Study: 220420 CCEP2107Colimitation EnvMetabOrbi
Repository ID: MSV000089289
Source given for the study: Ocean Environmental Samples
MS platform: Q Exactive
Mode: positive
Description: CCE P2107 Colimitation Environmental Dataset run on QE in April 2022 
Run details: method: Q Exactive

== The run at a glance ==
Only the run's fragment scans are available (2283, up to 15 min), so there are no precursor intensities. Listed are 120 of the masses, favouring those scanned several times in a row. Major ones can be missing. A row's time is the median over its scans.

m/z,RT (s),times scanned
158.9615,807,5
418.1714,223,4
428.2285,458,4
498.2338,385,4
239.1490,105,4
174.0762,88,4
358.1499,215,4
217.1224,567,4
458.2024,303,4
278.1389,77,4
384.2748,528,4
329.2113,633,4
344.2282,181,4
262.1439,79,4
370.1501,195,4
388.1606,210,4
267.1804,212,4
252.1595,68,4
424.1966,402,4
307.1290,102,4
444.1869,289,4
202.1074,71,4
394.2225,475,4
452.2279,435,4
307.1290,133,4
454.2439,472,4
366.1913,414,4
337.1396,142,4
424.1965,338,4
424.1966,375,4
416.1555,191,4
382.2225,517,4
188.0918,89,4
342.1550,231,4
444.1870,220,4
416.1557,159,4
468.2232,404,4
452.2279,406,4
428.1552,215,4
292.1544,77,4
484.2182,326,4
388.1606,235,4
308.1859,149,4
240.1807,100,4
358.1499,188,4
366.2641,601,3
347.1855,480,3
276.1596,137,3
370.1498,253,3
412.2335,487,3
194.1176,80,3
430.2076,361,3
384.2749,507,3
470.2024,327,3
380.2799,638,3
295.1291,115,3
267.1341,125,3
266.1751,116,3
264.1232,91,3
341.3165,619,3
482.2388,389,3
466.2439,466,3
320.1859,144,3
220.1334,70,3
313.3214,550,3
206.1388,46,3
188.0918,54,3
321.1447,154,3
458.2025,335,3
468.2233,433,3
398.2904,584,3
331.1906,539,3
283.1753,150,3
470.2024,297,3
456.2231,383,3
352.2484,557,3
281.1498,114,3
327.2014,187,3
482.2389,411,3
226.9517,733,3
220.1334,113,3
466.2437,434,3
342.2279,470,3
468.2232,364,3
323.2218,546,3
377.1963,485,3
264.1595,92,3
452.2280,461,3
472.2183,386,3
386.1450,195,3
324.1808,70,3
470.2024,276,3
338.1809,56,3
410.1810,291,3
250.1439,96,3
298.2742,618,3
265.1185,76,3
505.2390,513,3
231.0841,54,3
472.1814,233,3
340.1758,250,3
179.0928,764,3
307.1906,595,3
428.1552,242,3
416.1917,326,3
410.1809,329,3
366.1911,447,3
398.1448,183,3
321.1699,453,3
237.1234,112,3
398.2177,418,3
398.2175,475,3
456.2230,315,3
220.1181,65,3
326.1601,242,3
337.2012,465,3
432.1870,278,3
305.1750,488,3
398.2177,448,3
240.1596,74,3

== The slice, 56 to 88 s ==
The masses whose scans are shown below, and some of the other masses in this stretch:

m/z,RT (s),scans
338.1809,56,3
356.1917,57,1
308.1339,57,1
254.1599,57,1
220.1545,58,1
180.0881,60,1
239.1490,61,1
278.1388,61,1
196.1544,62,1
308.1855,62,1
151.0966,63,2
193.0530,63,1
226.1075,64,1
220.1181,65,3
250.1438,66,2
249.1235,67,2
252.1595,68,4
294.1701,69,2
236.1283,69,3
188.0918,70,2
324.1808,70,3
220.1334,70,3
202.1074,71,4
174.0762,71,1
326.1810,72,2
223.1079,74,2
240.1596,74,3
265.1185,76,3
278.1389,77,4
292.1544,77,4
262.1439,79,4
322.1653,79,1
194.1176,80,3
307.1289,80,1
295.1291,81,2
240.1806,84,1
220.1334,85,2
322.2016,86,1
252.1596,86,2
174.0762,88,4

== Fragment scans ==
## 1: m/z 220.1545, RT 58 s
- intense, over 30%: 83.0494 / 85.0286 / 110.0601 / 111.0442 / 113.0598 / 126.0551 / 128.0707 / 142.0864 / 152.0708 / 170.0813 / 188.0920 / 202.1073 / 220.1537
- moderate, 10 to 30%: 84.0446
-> Ion C10H22NO4+, likely [M+H]+ of C10H21NO4; structure open. Confidence 0.78.
Peaks: 83.0494: C5H7O+; 84.0446: C4H6NO+; 85.0286: C4H5O2+; 110.0601: C6H8NO+; 111.0442: C6H7O2+; 113.0598: C6H9O2+; 142.0864: C7H12NO2+; 220.1537: C10H22NO4+ (precursor)

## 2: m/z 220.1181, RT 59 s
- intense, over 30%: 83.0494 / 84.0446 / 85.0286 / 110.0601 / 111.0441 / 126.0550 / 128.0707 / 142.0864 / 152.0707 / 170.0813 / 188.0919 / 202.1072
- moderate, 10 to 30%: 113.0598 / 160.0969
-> Ion C9H18NO5+, likely [M+H]+ of C9H17NO5; structure open. Confidence 0.98. Class: Organooxygen compounds.
Peaks: 83.0494: C5H7O+; 84.0446: C4H6NO+; 85.0286: C4H5O2+; 110.0601: C6H8NO+; 111.0441: C6H7O2+; 113.0598: C6H9O2+; 126.0550: C6H8NO2+; 128.0707: C6H10NO2+ loss of C3H8O3; 142.0864: C7H12NO2+ loss of C2H6O3; 152.0707: C8H10NO2+; 160.0969: C7H14NO3+ loss of C2H4O2; 170.0813: C8H12NO3+; 188.0919: C8H14NO4+ loss of CH4O; 202.1072: C9H16NO4+ loss of H2O

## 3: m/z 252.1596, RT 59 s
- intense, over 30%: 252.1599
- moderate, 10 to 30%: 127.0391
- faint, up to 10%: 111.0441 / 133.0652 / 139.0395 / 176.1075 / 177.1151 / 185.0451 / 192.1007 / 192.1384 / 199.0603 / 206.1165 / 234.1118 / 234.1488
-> Ion formula C14H22NO3+; adduct and structure open. Confidence 0.91.
Peaks: 111.0441: C6H7O2+; 127.0391: C6H7O3+; 133.0652: C9H9O+; 139.0395: C7H7O3+; 176.1075: C11H14NO+ loss of C3H8O2; 177.1151: C11H15NO+•; 192.1384: C12H18NO+ loss of C2H4O2; 234.1488: C14H20NO2+ loss of H2O; 252.1599: C14H22NO3+ (precursor)

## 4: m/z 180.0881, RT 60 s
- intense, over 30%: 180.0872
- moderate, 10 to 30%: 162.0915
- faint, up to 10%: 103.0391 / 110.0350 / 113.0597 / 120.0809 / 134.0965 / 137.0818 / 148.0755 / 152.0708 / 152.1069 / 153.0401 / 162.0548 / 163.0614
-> Ion C7H10N5O+, likely [M+H]+ of C7H9N5O; structure open.

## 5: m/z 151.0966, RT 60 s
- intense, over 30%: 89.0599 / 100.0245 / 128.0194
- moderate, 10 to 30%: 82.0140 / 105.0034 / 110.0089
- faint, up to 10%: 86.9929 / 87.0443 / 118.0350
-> Likely Triethylene glycol, OCCOCCOCCO (C6H14O4, [M+H]+).

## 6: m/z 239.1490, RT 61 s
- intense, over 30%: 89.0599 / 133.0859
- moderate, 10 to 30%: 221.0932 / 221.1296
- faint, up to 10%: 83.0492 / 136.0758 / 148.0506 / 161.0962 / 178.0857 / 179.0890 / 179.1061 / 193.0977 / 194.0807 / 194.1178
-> Ranked ion formulas (unconfirmed): C10H23O6+, score 0.35. Fragments with one fitting formula: 136.0758 C8H10NO+, 133.0859 C6H13O3+, 89.0599 C4H9O2+. Possible markers: 133.0859 (polyethylene glycol unit), 89.0599 (polyethylene glycol unit).

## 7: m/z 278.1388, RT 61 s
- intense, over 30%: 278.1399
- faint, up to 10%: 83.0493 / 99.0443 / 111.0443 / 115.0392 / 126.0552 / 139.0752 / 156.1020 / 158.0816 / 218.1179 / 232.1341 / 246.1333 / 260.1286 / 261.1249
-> Ion formula C15H20NO4+; adduct and structure open. Confidence 0.98.
Peaks: 83.0493: C5H7O+; 99.0443: C5H7O2+; 111.0443: C6H7O2+; 115.0392: C5H7O3+; 126.0552: C6H8NO2+; 139.0752: C8H11O2+; 156.1020: C8H14NO2+; 158.0816: C7H12NO3+; 218.1179: C13H16NO2+ loss of C2H4O2; 232.1341: C14H18NO2+ loss of CH2O2; 260.1286: C15H18NO3+ loss of H2O; 278.1399: C15H20NO4+ (precursor)

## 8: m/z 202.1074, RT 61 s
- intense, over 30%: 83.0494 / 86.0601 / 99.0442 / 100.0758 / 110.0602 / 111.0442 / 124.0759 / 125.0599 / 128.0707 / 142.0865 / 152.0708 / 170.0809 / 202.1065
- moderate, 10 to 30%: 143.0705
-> Ion formula C9H16NO4+; adduct and structure open. Confidence 1.00.
Peaks: 83.0494: C5H7O+; 86.0601: C4H8NO+; 99.0442: C5H7O2+; 100.0758: C5H10NO+; 110.0602: C6H8NO+ loss of C3H8O3; 111.0442: C6H7O2+ loss of C3H9NO2; 124.0759: C7H10NO+ loss of C2H6O3; 125.0599: C7H9O2+ loss of C2H7NO2; 128.0707: C6H10NO2+ loss of C3H6O2; 142.0865: C7H12NO2+ loss of C2H4O2; 143.0705: C7H11O3+ loss of C2H5NO; 152.0708: C8H10NO2+; 170.0809: C8H12NO3+ loss of CH4O; 202.1065: C9H16NO4+ (precursor)

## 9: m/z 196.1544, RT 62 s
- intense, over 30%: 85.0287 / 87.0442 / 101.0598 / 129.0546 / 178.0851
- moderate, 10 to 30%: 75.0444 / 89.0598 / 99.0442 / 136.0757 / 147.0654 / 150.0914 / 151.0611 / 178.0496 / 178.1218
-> Best ion formula, uncertain: C8H22NO4+.

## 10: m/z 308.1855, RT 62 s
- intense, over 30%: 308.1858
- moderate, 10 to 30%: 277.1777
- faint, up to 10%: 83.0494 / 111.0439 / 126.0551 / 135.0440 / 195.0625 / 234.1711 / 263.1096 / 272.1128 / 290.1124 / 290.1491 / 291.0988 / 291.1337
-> Best ion formula, uncertain: C17H26NO4+. A better scan would help confirm this.

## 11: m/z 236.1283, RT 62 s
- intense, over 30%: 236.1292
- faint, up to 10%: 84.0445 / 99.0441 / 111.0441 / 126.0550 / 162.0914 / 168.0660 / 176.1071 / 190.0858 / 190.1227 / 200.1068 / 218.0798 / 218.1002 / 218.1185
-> Ion formula C13H18NO3+; adduct and structure open. Confidence 1.00.
Peaks: 84.0445: C4H6NO+; 99.0441: C5H7O2+; 111.0441: C6H7O2+; 126.0550: C6H8NO2+; 162.0914: C10H12NO+ loss of C3H6O2; 168.0660: C8H10NO3+ loss of C5H8; 176.1071: C11H14NO+ loss of C2H4O2; 190.0858: C11H12NO2+ loss of C2H6O; 190.1227: C12H16NO+ loss of CH2O2; 200.1068: C13H14NO+ loss of 2 H2O; 218.1185: C13H16NO2+ loss of H2O; 236.1292: C13H18NO3+ (precursor)

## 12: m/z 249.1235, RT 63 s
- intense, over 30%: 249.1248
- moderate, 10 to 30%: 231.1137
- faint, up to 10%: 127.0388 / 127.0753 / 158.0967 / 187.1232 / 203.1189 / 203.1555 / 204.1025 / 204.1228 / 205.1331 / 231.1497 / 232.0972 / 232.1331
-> Ion formula C13H17N2O3+; adduct and structure open. Confidence 1.00.
Peaks: 127.0388: C6H7O3+; 127.0753: C7H11O2+; 158.0967: C11H12N+ loss of C2H5NO3; 187.1232: C12H15N2+ loss of CH2O3; 203.1189: C12H15N2O+ loss of CH2O2; 204.1025: C12H14NO2+ loss of CH3NO; 205.1331: C12H17N2O+ loss of CO2; 231.1137: C13H15N2O2+ loss of H2O; 232.0972: C13H14NO3+ loss of NH3; 249.1248: C13H17N2O3+ (precursor)

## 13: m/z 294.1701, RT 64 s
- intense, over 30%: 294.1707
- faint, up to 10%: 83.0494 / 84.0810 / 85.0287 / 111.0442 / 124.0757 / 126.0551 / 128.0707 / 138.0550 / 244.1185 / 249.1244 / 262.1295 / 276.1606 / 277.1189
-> Best ion formula, uncertain: C16H24NO4+. Confidence 0.80.
Peaks: 83.0494: C5H7O+; 84.0810: C5H10N+; 85.0287: C4H5O2+; 111.0442: C6H7O2+; 124.0757: C7H10NO+; 126.0551: C6H8NO2+; 128.0707: C6H10NO2+; 138.0550: C7H8NO2+; 276.1606: C16H22NO3+ loss of H2O; 294.1707: C16H24NO4+ (precursor)

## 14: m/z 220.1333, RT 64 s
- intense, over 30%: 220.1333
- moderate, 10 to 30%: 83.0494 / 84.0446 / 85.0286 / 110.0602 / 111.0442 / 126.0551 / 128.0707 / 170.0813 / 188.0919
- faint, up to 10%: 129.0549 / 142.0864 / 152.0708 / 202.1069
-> Ion C13H18NO2+, likely [M+H]+ of C13H17NO2; structure open. Confidence 0.78.
Peaks: 83.0494: C5H7O+; 84.0446: C4H6NO+; 85.0286: C4H5O2+; 110.0602: C6H8NO+; 111.0442: C6H7O2+; 126.0551: C6H8NO2+ loss of C7H10; 128.0707: C6H10NO2+ loss of C7H8; 142.0864: C7H12NO2+ loss of C6H6; 152.0708: C8H10NO2+ loss of C5H8; 220.1333: C13H18NO2+ (precursor)

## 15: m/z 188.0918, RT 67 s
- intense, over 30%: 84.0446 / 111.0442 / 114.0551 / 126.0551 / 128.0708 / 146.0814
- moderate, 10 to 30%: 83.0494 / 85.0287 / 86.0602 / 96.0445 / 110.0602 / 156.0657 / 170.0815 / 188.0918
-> Ion formula C8H14NO4+; adduct and structure open. Confidence 1.00. Class: Organooxygen compounds. May be an in-source fragment.
Peaks: 83.0494: C5H7O+; 84.0446: C4H6NO+; 85.0287: C4H5O2+; 86.0602: C4H8NO+; 96.0445: C5H6NO+ loss of C3H8O3; 110.0602: C6H8NO+ loss of C2H6O3; 111.0442: C6H7O2+ loss of C2H7NO2; 114.0551: C5H8NO2+ loss of C3H6O2; 126.0551: C6H8NO2+ loss of C2H6O2; 128.0708: C6H10NO2+ loss of C2H4O2; 146.0814: C6H12NO3+ loss of C2H2O; 156.0657: C7H10NO3+ loss of CH4O; 170.0815: C8H12NO3+ loss of H2O; 188.0918: C8H14NO4+ (precursor)

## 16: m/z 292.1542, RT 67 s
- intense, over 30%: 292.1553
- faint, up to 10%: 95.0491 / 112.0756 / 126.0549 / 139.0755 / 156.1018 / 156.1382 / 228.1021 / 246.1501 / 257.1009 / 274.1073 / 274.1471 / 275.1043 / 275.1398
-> Ion C16H22NO4+, likely [M+H]+ of C16H21NO4; structure open. Confidence 0.73.
Peaks: 95.0491: C6H7O+; 112.0756: C6H10NO+; 126.0549: C6H8NO2+; 139.0755: C8H11O2+; 156.1018: C8H14NO2+; 156.1382: C9H18NO+; 228.1021: C14H14NO2+; 246.1501: C15H20NO2+ loss of CH2O2; 292.1553: C16H22NO4+ (precursor)

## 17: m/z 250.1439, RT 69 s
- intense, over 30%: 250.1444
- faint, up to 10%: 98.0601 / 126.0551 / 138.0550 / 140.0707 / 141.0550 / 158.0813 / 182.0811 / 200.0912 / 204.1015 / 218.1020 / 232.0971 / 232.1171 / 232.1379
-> Ion formula C14H20NO3+; adduct and structure open. Confidence 1.00.
Peaks: 98.0601: C5H8NO+; 126.0551: C6H8NO2+; 138.0550: C7H8NO2+; 140.0707: C7H10NO2+; 141.0550: C7H9O3+; 158.0813: C7H12NO3+ loss of C7H8; 182.0811: C9H12NO3+ loss of C5H8; 204.1015: C12H14NO2+ loss of C2H6O; 250.1444: C14H20NO3+ (precursor)

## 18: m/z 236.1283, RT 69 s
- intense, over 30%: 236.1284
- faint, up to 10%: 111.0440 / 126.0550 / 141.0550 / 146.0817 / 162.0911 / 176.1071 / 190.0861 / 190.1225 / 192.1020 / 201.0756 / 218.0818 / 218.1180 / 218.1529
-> Ion formula C13H18NO3+; adduct and structure open. Confidence 1.00.
Peaks: 111.0440: C6H7O2+; 126.0550: C6H8NO2+; 141.0550: C7H9O3+ loss of C6H9N; 146.0817: C6H12NO3+ loss of C7H6; 162.0911: C10H12NO+ loss of C3H6O2; 176.1071: C11H14NO+ loss of C2H4O2; 190.0861: C11H12NO2+ loss of C2H6O; 190.1225: C12H16NO+ loss of CH2O2; 192.1020: C11H14NO2+ loss of C2H4O; 218.1180: C13H16NO2+ loss of H2O; 236.1284: C13H18NO3+ (precursor)

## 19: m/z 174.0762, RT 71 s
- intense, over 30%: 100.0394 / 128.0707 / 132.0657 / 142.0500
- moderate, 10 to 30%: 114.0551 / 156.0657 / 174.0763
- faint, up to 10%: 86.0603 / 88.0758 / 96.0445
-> Ion C7H12NO4+, likely [M+H]+ of C7H11NO4; structure open. Confidence 0.91.
Peaks: 86.0603: C4H8NO+ loss of C3H4O3; 88.0758: C4H10NO+ loss of C3H2O3; 96.0445: C5H6NO+ loss of C2H6O3; 100.0394: C4H6NO2+ loss of C3H6O2; 114.0551: C5H8NO2+ loss of C2H4O2; 128.0707: C6H10NO2+ loss of CH2O2; 132.0657: C5H10NO3+ loss of C2H2O; 142.0500: C6H8NO3+ loss of CH4O; 156.0657: C7H10NO3+ loss of H2O; 174.0763: C7H12NO4+ (precursor)

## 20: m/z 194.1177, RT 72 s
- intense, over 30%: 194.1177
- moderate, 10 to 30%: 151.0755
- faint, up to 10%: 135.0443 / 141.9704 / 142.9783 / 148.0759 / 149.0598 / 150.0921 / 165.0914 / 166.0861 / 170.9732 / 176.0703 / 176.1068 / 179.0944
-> Ion formula C11H16NO2+; adduct and structure open. Confidence 1.00.
Peaks: 135.0443: C8H7O2+ loss of C3H9N; 148.0759: C9H10NO+ loss of C2H6O; 149.0598: C9H9O2+ loss of C2H7N; 150.0921: C9H12NO+ loss of C2H4O; 151.0755: C9H11O2+ loss of C2H5N; 165.0914: C10H13O2+ loss of CH3N; 166.0861: C9H12NO2+ loss of C2H4; 176.1068: C11H14NO+ loss of H2O; 179.0944: C10H13NO2+•; 194.1177: C11H16NO2+ (precursor)

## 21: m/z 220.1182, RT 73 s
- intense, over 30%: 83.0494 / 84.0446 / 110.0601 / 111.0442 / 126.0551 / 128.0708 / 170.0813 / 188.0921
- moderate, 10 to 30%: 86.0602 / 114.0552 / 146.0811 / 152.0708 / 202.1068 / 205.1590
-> Ion C9H18NO5+, likely [M+H]+ of C9H17NO5; structure open. Confidence 0.98. Class: Organooxygen compounds.
Peaks: 83.0494: C5H7O+; 84.0446: C4H6NO+; 86.0602: C4H8NO+; 110.0601: C6H8NO+; 111.0442: C6H7O2+; 114.0552: C5H8NO2+; 126.0551: C6H8NO2+; 128.0708: C6H10NO2+ loss of C3H8O3; 146.0811: C6H12NO3+ loss of C3H6O2; 152.0708: C8H10NO2+; 170.0813: C8H12NO3+; 188.0921: C8H14NO4+ loss of CH4O; 202.1068: C9H16NO4+ loss of H2O

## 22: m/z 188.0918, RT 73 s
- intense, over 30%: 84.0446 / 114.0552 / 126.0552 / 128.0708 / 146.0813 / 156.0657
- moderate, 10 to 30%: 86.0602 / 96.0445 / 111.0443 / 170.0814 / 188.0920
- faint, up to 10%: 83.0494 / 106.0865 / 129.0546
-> Ion formula C8H14NO4+; adduct and structure open. Confidence 1.00. Class: Organooxygen compounds. May be an in-source fragment.
Peaks: 83.0494: C5H7O+; 84.0446: C4H6NO+; 86.0602: C4H8NO+; 96.0445: C5H6NO+ loss of C3H8O3; 106.0865: C4H12NO2+ loss of C4H2O2; 111.0443: C6H7O2+ loss of C2H7NO2; 114.0552: C5H8NO2+ loss of C3H6O2; 126.0552: C6H8NO2+ loss of C2H6O2; 128.0708: C6H10NO2+ loss of C2H4O2; 129.0546: C6H9O3+ loss of C2H5NO; 146.0813: C6H12NO3+ loss of C2H2O; 156.0657: C7H10NO3+ loss of CH4O; 170.0814: C8H12NO3+ loss of H2O; 188.0920: C8H14NO4+ (precursor)

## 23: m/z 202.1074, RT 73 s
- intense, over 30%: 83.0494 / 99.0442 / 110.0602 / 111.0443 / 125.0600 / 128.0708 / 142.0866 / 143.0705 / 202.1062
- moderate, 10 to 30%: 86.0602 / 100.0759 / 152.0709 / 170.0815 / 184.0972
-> Ion formula C9H16NO4+; adduct and structure open. Confidence 1.00.
Peaks: 83.0494: C5H7O+; 86.0602: C4H8NO+; 99.0442: C5H7O2+; 100.0759: C5H10NO+; 110.0602: C6H8NO+ loss of C3H8O3; 111.0443: C6H7O2+ loss of C3H9NO2; 125.0600: C7H9O2+ loss of C2H7NO2; 128.0708: C6H10NO2+ loss of C3H6O2; 142.0866: C7H12NO2+ loss of C2H4O2; 143.0705: C7H11O3+ loss of C2H5NO; 152.0709: C8H10NO2+; 170.0815: C8H12NO3+ loss of CH4O; 184.0972: C9H14NO3+ loss of H2O; 202.1062: C9H16NO4+ (precursor)

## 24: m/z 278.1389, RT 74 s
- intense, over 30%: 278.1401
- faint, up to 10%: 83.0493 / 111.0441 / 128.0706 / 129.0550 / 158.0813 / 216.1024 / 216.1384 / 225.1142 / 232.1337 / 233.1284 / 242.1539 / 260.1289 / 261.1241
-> Ion formula C15H20NO4+; adduct and structure open. Confidence 0.99.
Peaks: 83.0493: C5H7O+; 111.0441: C6H7O2+; 128.0706: C6H10NO2+; 129.0550: C6H9O3+; 158.0813: C7H12NO3+; 216.1024: C13H14NO2+ loss of C2H6O2; 216.1384: C14H18NO+ loss of CH2O3; 225.1142: C15H15NO+•; 232.1337: C14H18NO2+ loss of CH2O2; 260.1289: C15H18NO3+ loss of H2O; 278.1401: C15H20NO4+ (precursor)

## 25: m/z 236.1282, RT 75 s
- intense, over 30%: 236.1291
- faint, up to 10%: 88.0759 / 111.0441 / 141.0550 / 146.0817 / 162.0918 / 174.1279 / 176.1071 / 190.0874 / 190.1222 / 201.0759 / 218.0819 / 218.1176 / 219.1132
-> Ion formula C13H18NO3+; adduct and structure open. Confidence 0.97.
Peaks: 88.0759: C4H10NO+; 111.0441: C6H7O2+; 141.0550: C7H9O3+ loss of C6H9N; 146.0817: C6H12NO3+ loss of C7H6; 162.0918: C10H12NO+ loss of C3H6O2; 174.1279: C12H16N+ loss of CH2O3; 176.1071: C11H14NO+ loss of C2H4O2; 190.0874: C11H12NO2+ loss of C2H6O; 190.1222: C12H16NO+ loss of CH2O2; 218.1176: C13H16NO2+ loss of H2O; 236.1291: C13H18NO3+ (precursor)

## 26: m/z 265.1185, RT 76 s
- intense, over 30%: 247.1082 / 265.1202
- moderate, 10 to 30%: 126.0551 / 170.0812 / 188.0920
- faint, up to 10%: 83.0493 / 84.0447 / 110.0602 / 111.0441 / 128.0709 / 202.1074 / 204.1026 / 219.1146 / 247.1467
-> Ion formula C13H17N2O4+; adduct and structure open. Confidence 0.99.
Peaks: 83.0493: C5H7O+; 84.0447: C4H6NO+; 110.0602: C6H8NO+; 111.0441: C6H7O2+; 126.0551: C6H8NO2+; 128.0709: C6H10NO2+; 170.0812: C8H12NO3+ loss of C5H5NO; 188.0920: C8H14NO4+ loss of C5H3N; 204.1026: C12H14NO2+ loss of CH3NO2; 247.1082: C13H15N2O3+ loss of H2O; 265.1202: C13H17N2O4+ (precursor)

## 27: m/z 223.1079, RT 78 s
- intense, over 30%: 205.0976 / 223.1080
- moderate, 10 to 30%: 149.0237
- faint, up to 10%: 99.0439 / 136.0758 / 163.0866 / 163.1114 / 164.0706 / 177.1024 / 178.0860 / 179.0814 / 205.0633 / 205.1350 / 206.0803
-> Ion formula C11H15N2O3+; adduct and structure open. Confidence 1.00.
Peaks: 99.0439: C5H7O2+; 136.0758: C8H10NO+ loss of C3H5NO2; 149.0237: C8H5O3+ loss of C3H10N2; 163.0866: C9H11N2O+ loss of C2H4O2; 164.0706: C9H10NO2+ loss of C2H5NO; 177.1024: C10H13N2O+ loss of CH2O2; 178.0860: C10H12NO2+ loss of CH3NO; 179.0814: C9H11N2O2+ loss of C2H4O; 205.0976: C11H13N2O2+ loss of H2O; 223.1080: C11H15N2O3+ (precursor)

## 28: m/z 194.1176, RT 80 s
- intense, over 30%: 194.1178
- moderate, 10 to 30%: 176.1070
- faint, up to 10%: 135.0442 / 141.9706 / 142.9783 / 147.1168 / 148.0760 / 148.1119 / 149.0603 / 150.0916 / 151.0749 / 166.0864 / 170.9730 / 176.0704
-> Ion formula C11H16NO2+; adduct and structure open. Confidence 0.98.
Peaks: 135.0442: C8H7O2+ loss of C3H9N; 148.0760: C9H10NO+ loss of C2H6O; 148.1119: C10H14N+ loss of CH2O2; 149.0603: C9H9O2+ loss of C2H7N; 150.0916: C9H12NO+ loss of C2H4O; 151.0749: C9H11O2+ loss of C2H5N; 166.0864: C9H12NO2+ loss of C2H4; 176.1070: C11H14NO+ loss of H2O; 194.1178: C11H16NO2+ (precursor)

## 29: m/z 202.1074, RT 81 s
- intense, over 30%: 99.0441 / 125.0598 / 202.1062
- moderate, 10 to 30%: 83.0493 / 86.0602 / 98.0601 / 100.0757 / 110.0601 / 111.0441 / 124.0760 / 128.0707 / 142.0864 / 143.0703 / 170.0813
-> Ion formula C9H16NO4+; adduct and structure open. Confidence 1.00.
Peaks: 83.0493: C5H7O+; 86.0602: C4H8NO+; 98.0601: C5H8NO+; 99.0441: C5H7O2+; 100.0757: C5H10NO+; 110.0601: C6H8NO+ loss of C3H8O3; 111.0441: C6H7O2+ loss of C3H9NO2; 124.0760: C7H10NO+ loss of C2H6O3; 125.0598: C7H9O2+ loss of C2H7NO2; 128.0707: C6H10NO2+ loss of C3H6O2; 142.0864: C7H12NO2+ loss of C2H4O2; 143.0703: C7H11O3+ loss of C2H5NO; 170.0813: C8H12NO3+ loss of CH4O; 202.1062: C9H16NO4+ (precursor)

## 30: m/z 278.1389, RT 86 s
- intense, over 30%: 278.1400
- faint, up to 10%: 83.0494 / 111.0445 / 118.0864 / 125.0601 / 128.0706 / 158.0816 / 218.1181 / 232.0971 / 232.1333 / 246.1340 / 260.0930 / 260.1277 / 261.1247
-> Ion formula C15H20NO4+; adduct and structure open. Confidence 0.99.
Peaks: 83.0494: C5H7O+; 111.0445: C6H7O2+; 118.0864: C5H12NO2+; 125.0601: C7H9O2+; 128.0706: C6H10NO2+; 158.0816: C7H12NO3+; 218.1181: C13H16NO2+ loss of C2H4O2; 232.0971: C13H14NO3+ loss of C2H6O; 232.1333: C14H18NO2+ loss of CH2O2; 260.1277: C15H18NO3+ loss of H2O; 278.1400: C15H20NO4+ (precursor)

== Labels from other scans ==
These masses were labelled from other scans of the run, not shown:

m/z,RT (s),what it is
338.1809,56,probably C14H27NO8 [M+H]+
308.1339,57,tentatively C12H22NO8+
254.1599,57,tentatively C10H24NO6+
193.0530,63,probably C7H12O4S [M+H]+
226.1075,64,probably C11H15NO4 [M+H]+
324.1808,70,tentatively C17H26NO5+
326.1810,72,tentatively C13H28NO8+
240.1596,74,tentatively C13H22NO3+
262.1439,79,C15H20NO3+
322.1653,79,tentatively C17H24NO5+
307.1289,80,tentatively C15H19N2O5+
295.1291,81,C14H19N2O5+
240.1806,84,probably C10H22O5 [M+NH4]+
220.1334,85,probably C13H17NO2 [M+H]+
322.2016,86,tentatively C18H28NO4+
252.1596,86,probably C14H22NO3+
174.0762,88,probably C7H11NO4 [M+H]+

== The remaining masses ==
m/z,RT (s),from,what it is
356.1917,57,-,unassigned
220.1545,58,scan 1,probably C10H21NO4 [M+H]+
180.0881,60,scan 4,probably C7H9N5O [M+H]+
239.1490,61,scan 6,unassigned
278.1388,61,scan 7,C15H20NO4+
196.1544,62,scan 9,tentatively C8H22NO4+
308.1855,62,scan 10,tentatively C17H26NO4+
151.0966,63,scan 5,"likely Triethylene glycol, C6H14O4 [M+H]+, usually a lab contaminant"
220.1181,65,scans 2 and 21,probably C9H17NO5 [M+H]+
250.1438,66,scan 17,C14H20NO3+
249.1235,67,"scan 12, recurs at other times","C13H17N2O3+ (perhaps background, or a peak's tail)"
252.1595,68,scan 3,C14H22NO3+
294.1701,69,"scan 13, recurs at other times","tentatively C16H24NO4+ (perhaps background, or a peak's tail)"
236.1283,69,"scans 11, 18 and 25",C13H18NO3+
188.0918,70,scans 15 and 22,C8H14NO4+
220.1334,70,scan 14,probably C13H17NO2 [M+H]+
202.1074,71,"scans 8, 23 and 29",C9H16NO4+
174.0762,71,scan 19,probably C7H11NO4 [M+H]+
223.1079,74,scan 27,C11H15N2O3+
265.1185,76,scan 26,C13H17N2O4+
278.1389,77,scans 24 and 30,C15H20NO4+
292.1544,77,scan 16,probably C16H21NO4 [M+H]+
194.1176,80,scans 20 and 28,C11H16NO2+